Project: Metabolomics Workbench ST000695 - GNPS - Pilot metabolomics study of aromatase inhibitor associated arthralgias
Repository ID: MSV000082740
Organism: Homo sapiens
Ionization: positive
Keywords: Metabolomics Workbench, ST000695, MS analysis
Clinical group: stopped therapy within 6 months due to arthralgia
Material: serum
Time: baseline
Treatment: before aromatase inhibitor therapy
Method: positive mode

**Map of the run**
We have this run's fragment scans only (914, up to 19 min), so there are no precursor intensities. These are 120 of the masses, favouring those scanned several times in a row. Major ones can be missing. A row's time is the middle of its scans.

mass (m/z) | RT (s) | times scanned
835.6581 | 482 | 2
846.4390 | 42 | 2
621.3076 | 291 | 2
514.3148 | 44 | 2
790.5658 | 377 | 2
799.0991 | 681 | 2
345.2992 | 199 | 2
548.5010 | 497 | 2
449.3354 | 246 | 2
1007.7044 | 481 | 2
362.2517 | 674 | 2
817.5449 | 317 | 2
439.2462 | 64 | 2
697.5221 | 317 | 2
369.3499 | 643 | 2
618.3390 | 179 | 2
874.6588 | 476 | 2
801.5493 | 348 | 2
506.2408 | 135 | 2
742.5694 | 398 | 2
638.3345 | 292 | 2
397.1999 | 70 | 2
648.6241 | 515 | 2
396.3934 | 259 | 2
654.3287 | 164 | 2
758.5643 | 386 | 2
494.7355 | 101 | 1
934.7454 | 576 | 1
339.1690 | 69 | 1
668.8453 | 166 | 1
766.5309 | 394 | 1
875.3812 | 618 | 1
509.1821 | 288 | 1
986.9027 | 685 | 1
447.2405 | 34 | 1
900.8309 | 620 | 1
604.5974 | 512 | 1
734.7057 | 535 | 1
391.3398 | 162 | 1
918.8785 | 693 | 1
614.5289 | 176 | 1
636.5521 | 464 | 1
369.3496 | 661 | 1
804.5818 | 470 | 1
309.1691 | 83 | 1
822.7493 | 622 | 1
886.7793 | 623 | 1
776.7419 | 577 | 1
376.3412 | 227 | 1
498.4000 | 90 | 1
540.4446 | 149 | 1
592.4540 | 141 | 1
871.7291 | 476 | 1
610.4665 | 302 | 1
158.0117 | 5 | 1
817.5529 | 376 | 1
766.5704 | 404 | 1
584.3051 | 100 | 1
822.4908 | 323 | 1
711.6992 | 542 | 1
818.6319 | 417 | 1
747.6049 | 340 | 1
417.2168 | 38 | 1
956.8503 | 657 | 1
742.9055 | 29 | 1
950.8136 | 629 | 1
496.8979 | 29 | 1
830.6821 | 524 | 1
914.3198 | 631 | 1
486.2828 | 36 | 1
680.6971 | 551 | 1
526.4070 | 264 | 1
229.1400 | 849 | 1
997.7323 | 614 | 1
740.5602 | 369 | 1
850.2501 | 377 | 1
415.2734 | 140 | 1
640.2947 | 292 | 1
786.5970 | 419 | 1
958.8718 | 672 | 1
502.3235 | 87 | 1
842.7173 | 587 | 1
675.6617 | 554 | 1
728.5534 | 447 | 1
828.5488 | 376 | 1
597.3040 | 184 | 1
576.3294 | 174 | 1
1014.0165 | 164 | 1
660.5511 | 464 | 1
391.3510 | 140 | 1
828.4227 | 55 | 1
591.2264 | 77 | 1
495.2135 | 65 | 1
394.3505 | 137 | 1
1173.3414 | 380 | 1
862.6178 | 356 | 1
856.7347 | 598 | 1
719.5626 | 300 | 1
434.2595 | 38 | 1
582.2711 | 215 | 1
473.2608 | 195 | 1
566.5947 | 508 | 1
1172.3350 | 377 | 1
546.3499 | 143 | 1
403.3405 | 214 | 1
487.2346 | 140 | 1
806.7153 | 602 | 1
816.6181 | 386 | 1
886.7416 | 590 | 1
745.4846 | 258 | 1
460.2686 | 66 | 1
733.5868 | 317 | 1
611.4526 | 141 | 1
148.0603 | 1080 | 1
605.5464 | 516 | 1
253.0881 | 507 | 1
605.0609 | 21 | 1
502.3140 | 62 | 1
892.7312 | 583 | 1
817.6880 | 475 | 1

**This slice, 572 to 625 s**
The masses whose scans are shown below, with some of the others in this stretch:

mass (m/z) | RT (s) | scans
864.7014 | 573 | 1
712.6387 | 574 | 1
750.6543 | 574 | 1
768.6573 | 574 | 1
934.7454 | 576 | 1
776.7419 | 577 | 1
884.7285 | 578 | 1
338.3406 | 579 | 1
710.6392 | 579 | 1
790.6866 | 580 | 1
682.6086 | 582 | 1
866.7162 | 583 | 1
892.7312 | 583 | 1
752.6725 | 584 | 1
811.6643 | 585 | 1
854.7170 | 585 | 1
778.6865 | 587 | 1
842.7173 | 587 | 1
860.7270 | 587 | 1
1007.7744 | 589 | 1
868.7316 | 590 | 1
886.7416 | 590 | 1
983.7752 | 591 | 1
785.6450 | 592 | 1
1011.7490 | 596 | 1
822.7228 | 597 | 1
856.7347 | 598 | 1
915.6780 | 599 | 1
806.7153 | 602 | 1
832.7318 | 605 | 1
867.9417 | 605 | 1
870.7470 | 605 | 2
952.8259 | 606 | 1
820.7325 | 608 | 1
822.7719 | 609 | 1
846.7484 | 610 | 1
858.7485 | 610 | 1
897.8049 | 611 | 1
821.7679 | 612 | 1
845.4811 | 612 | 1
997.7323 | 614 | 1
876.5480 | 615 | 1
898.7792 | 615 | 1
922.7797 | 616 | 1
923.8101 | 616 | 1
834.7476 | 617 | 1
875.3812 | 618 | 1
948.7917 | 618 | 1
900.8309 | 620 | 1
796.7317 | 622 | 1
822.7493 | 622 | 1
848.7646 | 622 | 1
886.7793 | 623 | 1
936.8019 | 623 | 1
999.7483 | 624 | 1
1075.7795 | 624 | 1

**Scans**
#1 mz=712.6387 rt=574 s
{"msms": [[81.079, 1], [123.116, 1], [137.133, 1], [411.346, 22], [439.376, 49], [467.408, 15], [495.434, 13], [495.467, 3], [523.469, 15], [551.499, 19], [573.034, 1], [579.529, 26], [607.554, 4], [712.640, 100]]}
[M+NH4]+ of TG 40:0, C43H82O6 (rule-based lipid annotation). Sum composition; the individual chains are not resolved.
Peak assignments:
  m/z 411.346 C25H47O4+
  m/z 467.408 C29H55O4+
  m/z 712.640 C43H86NO6+ precursor

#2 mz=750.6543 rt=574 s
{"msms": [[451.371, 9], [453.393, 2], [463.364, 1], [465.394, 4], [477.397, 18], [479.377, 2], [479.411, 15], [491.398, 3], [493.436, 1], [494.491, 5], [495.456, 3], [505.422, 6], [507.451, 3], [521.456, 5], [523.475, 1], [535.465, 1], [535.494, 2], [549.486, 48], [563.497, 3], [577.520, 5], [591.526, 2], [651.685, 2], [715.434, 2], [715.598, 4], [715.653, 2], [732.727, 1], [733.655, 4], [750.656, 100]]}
Level 3: TG 43:2 | C46H84O6 | [M+NH4]+.
Peak assignments:
  m/z 453.393 C28H53O4+
  m/z 465.394 C29H53O4+
  m/z 477.397 C30H53O4+
  m/z 479.377 C29H51O5+
  m/z 479.411 C30H55O4+
  m/z 521.456 C33H61O4+
  m/z 549.486 C35H65O4+
  m/z 577.520 C37H69O4+
  m/z 750.656 C46H88NO6+ precursor

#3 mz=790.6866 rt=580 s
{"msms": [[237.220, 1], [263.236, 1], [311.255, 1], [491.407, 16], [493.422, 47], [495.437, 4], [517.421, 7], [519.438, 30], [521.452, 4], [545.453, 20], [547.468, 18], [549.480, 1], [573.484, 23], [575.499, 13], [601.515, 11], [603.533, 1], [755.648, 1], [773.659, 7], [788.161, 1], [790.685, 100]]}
[M+NH4]+ of TG 46:3, C49H88O6 (rule-based lipid annotation).

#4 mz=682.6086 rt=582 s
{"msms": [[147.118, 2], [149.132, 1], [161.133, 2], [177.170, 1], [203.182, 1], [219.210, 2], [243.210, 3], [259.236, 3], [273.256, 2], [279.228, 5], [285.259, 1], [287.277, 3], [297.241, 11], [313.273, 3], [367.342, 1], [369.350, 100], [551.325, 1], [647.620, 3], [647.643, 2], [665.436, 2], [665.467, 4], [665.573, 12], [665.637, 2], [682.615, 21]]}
[M+NH4]+ of CE 18:2;O, C45H76O3.
Peak assignments:
  m/z 297.241 C18H33O3+
  m/z 369.350 C27H45+
  m/z 682.615 C45H80NO3+ precursor

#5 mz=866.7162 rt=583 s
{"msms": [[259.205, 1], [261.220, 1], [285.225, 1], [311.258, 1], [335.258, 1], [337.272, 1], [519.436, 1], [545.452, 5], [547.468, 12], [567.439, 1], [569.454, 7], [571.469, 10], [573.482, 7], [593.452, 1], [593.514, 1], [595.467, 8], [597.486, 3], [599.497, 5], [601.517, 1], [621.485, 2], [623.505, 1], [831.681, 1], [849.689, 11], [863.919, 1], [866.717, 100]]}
Level 4: C55H96NO6+.
Peak assignments:
  m/z 259.205 C18H27O+
  m/z 311.258 C19H35O3+
  m/z 335.258 C21H35O3+
  m/z 567.439 C37H59O4+
  m/z 593.514 C37H69O5+
  m/z 597.486 C39H65O4+
  m/z 601.517 C39H69O4+
  m/z 621.485 C41H65O4+
  m/z 623.505 C41H67O4+
  m/z 866.717 C55H96NO6+ precursor

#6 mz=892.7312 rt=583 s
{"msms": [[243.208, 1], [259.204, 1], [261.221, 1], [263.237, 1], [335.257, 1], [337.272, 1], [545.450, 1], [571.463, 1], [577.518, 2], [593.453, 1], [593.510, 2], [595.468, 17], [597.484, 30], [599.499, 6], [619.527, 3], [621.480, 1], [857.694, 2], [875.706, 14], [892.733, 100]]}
Level 4: C57H98NO6+.
Peak assignments:
  m/z 261.221 C18H29O+
  m/z 577.518 C37H69O4+
  m/z 892.733 C57H98NO6+ precursor

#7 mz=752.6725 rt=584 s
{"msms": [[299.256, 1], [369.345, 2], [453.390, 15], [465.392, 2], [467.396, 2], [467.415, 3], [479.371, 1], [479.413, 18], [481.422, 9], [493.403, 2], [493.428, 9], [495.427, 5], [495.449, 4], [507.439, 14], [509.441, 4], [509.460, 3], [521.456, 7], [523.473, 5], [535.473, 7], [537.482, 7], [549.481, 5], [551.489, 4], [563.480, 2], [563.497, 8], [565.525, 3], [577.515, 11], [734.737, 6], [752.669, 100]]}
Precursor ion composition C46H90NO6+; no structure assigned.
Peak assignments:
  m/z 465.392 C29H53O4+
  m/z 479.413 C30H55O4+
  m/z 493.428 C31H57O4+
  m/z 507.439 C32H59O4+
  m/z 509.460 C32H61O4+
  m/z 521.456 C33H61O4+
  m/z 523.473 C33H63O4+
  m/z 535.473 C34H63O4+

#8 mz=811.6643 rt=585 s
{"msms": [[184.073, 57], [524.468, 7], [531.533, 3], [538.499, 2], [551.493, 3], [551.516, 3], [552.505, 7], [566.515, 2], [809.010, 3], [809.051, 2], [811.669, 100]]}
[M+H]+ of SM 42:3;O2, C47H91N2O6P (rule-based lipid annotation). Only the total of carbons and double bonds is known.
Peak assignments:
  m/z 184.073 C5H15NO4P+
  m/z 551.516 C34H67N2O3+
  m/z 811.669 C47H92N2O6P+ precursor

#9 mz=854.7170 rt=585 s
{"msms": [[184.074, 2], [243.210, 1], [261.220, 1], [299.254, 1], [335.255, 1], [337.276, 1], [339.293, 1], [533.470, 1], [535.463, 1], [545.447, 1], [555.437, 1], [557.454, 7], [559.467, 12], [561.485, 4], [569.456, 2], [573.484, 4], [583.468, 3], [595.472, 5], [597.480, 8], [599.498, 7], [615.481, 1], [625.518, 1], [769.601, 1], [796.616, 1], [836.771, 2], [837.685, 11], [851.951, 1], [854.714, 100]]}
Formula only (level 4): ion C54H96NO6+; adduct uncertain.
Peak assignments:
  m/z 261.220 C18H29O+
  m/z 337.276 C21H37O3+
  m/z 533.470 C38H61O+
  m/z 569.456 C37H61O4+
  m/z 595.472 C39H63O4+
  m/z 597.480 C38H63NO4+•
  m/z 625.518 C41H69O4+

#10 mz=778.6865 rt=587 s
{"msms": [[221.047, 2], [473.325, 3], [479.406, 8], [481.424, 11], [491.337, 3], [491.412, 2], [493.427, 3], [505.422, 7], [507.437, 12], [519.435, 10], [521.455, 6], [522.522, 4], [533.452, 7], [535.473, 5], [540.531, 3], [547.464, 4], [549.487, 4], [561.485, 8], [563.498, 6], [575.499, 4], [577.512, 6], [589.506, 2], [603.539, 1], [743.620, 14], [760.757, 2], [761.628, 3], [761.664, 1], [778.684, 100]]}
triacylglycerol; TG 45:2; C48H88O6; [M+NH4]+. Only the total of carbons and double bonds is known.
Peak assignments:
  m/z 481.424 C30H57O4+
  m/z 491.412 C31H55O4+
  m/z 493.427 C31H57O4+
  m/z 521.455 C33H61O4+
  m/z 535.473 C34H63O4+
  m/z 549.487 C35H65O4+
  m/z 589.506 C37H67NO4+•
  m/z 603.539 C39H71O4+
  m/z 761.664 C48H89O6+

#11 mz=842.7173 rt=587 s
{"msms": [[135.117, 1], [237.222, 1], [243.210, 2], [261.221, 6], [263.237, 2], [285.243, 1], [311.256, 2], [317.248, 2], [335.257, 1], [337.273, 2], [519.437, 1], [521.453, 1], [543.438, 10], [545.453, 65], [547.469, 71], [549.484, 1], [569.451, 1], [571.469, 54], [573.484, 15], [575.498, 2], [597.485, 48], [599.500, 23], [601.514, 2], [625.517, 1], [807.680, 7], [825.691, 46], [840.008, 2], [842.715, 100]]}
Precursor ion composition C53H96NO6+; no structure assigned.
Peak assignments:
  m/z 261.221 C18H29O+

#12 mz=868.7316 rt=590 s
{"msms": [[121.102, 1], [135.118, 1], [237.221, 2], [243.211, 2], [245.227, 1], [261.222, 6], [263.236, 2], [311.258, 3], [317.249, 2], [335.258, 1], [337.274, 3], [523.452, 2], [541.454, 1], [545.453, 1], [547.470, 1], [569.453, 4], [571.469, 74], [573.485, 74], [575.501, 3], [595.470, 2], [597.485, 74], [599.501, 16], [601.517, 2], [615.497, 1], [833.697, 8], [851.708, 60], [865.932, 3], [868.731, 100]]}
Lipid: TG 52:6 (C55H94O6, [M+NH4]+).
Peak assignments:
  m/z 261.222 C18H29O+
  m/z 337.274 C21H37O3+
  m/z 868.731 C55H98NO6+ precursor

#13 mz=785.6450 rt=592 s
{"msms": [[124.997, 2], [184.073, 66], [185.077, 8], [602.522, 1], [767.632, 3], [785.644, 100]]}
SM 40:2;O2, C45H89N2O6P, [M+H]+; sphingomyelin by its class-specific fragments.
Peak assignments:
  m/z 184.073 C5H15NO4P+

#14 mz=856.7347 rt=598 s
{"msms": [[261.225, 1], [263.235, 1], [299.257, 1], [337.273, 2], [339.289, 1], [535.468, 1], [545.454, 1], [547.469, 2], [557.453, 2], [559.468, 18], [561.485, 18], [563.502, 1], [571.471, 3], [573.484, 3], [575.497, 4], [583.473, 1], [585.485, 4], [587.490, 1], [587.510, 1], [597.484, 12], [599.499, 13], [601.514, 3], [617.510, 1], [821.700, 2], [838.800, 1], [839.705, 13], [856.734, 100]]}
Precursor ion composition C54H98NO6+; no structure assigned.
Peak assignments:
  m/z 337.273 C21H37O3+
  m/z 563.502 C36H67O4+
  m/z 571.471 C37H63O4+
  m/z 583.473 C38H63O4+
  m/z 821.700 C54H93O5+
  m/z 856.734 C54H98NO6+ precursor

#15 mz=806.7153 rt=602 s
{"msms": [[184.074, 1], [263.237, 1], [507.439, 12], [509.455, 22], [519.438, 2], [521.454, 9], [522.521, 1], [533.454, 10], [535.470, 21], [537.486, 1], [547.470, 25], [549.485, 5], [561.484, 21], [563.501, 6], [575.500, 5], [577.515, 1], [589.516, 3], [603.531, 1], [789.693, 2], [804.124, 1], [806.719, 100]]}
Level 3: TG 47:2 | C50H92O6 | [M+NH4]+.
Peak assignments:
  m/z 509.455 C32H61O4+
  m/z 533.454 C34H61O4+
  m/z 535.470 C34H63O4+
  m/z 547.470 C35H63O4+
  m/z 806.719 C50H96NO6+ precursor

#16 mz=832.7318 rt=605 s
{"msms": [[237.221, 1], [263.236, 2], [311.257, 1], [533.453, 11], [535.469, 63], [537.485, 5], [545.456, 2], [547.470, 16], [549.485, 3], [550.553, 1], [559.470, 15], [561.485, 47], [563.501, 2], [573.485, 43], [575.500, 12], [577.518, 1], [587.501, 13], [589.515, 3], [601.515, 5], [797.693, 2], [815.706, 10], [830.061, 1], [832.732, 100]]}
Level 3: TG 49:3 | C52H94O6 | [M+NH4]+. Only the total of carbons and double bonds is known.
Peak assignments:
  m/z 547.470 C35H63O4+
  m/z 573.485 C37H65O4+
  m/z 832.732 C52H98NO6+ precursor

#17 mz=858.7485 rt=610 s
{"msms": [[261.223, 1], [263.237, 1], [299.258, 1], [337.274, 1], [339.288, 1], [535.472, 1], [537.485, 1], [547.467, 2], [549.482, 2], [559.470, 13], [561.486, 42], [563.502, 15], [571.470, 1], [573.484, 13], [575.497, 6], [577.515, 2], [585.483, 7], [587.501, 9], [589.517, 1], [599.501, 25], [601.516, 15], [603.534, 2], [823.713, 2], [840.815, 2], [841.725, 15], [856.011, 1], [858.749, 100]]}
[M+NH4]+ of TG 51:4, C54H96O6 (rule-based lipid annotation).
Peak assignments:
  m/z 559.470 C36H63O4+
  m/z 561.486 C36H65O4+
  m/z 563.502 C36H67O4+
  m/z 587.501 C38H67O4+
  m/z 599.501 C39H67O4+
  m/z 603.534 C39H71O4+
  m/z 841.725 C54H97O6+
  m/z 858.749 C54H100NO6+ precursor

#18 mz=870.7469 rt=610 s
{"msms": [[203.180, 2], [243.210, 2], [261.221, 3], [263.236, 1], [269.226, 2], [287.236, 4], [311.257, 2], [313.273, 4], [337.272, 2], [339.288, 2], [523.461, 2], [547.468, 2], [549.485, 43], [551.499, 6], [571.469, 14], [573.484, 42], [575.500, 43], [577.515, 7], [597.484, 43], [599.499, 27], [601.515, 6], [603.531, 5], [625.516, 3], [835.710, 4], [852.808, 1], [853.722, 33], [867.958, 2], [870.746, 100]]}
Level 4: C55H100NO6+.
Peak assignments:
  m/z 203.180 C15H23+
  m/z 261.221 C18H29O+
  m/z 269.226 C20H29+
  m/z 287.236 C20H31O+
  m/z 313.273 C19H37O3+
  m/z 870.746 C55H100NO6+ precursor

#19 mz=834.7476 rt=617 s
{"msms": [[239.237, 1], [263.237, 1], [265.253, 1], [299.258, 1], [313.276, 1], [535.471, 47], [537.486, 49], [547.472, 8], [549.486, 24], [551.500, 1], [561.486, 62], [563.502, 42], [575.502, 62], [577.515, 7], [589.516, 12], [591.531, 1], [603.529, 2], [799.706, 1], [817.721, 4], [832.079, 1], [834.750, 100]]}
[M+NH4]+ of TG 49:2, C52H96O6 (rule-based lipid annotation). Only the total of carbons and double bonds is known.
Peak assignments:
  m/z 535.471 C34H63O4+
  m/z 537.486 C34H65O4+
  m/z 547.472 C35H63O4+
  m/z 549.486 C35H65O4+
  m/z 561.486 C36H65O4+
  m/z 563.502 C36H67O4+
  m/z 575.502 C37H67O4+
  m/z 834.750 C52H100NO6+ precursor

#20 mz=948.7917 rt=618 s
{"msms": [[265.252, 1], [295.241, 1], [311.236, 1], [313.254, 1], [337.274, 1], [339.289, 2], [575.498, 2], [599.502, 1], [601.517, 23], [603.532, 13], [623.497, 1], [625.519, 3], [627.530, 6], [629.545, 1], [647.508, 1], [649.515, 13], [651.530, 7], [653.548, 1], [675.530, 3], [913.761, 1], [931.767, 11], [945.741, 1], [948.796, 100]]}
Precursor ion composition C61H106NO6+; no structure assigned.
Peak assignments:
  m/z 313.254 C22H33O+
  m/z 339.289 C21H39O3+
  m/z 599.502 C39H67O4+
  m/z 601.517 C39H69O4+
  m/z 603.532 C39H71O4+
  m/z 625.519 C41H69O4+
  m/z 948.796 C61H106NO6+ precursor

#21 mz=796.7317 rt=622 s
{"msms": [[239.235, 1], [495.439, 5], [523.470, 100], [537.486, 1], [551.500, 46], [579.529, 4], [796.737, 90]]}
[M+NH4]+ of TG 46:0, C49H94O6 (rule-based lipid annotation). Sum composition; the individual chains are not resolved.
Peak assignments:
  m/z 495.439 C31H59O4+
  m/z 796.737 C49H98NO6+ precursor

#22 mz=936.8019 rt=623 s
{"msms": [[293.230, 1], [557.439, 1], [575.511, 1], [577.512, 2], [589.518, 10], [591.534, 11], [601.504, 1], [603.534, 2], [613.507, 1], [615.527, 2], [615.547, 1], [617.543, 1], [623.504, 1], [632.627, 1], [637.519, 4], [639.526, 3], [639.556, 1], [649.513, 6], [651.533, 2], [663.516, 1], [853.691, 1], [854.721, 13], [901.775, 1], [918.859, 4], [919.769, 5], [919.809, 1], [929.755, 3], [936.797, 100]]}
The ion is C60H106NO6+.
Peak assignments:
  m/z 589.518 C38H69O4+
  m/z 591.534 C38H71O4+
  m/z 603.534 C39H71O4+
  m/z 615.527 C39H69NO4+•
  m/z 623.504 C41H67O4+
  m/z 632.627 C46H80+•
  m/z 637.519 C42H69O4+
  m/z 639.526 C41H69NO4+•
  m/z 639.556 C39H75O6+
  m/z 651.533 C43H71O4+
  m/z 854.721 C54H96NO6+
  m/z 936.797 C60H106NO6+ precursor

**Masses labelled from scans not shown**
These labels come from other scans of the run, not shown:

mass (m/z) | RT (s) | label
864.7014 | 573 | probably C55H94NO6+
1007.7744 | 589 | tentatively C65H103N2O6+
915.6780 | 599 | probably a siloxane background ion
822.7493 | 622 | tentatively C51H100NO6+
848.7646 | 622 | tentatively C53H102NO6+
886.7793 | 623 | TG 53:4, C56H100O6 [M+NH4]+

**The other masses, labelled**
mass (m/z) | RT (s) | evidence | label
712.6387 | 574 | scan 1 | TG 40:0, C43H82O6 [M+NH4]+
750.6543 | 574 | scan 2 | TG 43:2, C46H84O6 [M+NH4]+
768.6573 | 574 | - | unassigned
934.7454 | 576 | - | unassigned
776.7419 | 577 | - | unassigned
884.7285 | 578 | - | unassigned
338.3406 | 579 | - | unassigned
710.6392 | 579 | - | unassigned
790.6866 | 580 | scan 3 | TG 46:3, C49H88O6 [M+NH4]+
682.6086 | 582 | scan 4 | CE 18:2;O, C45H76O3 [M+NH4]+
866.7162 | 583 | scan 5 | C55H96NO6+
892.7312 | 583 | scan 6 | C57H98NO6+
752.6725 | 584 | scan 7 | C46H90NO6+
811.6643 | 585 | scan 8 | SM 42:3;O2, C47H91N2O6P [M+H]+
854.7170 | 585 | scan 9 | C54H96NO6+
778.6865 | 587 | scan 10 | TG 45:2, C48H88O6 [M+NH4]+
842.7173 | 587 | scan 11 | C53H96NO6+
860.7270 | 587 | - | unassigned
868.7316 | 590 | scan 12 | TG 52:6, C55H94O6 [M+NH4]+
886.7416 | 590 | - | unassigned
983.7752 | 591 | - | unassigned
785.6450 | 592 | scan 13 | SM 40:2;O2, C45H89N2O6P [M+H]+
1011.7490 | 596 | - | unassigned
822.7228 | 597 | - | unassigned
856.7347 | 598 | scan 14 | C54H98NO6+
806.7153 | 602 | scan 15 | TG 47:2, C50H92O6 [M+NH4]+
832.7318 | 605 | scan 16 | TG 49:3, C52H94O6 [M+NH4]+
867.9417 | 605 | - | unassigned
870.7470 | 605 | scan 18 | C55H100NO6+
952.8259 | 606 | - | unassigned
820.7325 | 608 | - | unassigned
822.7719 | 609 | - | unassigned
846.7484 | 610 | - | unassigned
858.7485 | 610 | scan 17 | TG 51:4, C54H96O6 [M+NH4]+
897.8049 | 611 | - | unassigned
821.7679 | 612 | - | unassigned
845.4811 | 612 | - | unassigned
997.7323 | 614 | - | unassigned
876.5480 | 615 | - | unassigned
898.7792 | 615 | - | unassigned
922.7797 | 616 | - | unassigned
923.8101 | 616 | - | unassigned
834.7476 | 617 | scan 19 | TG 49:2, C52H96O6 [M+NH4]+
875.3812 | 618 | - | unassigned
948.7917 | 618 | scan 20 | C61H106NO6+
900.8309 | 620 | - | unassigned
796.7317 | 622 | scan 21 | TG 46:0, C49H94O6 [M+NH4]+
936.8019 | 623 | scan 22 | C60H106NO6+
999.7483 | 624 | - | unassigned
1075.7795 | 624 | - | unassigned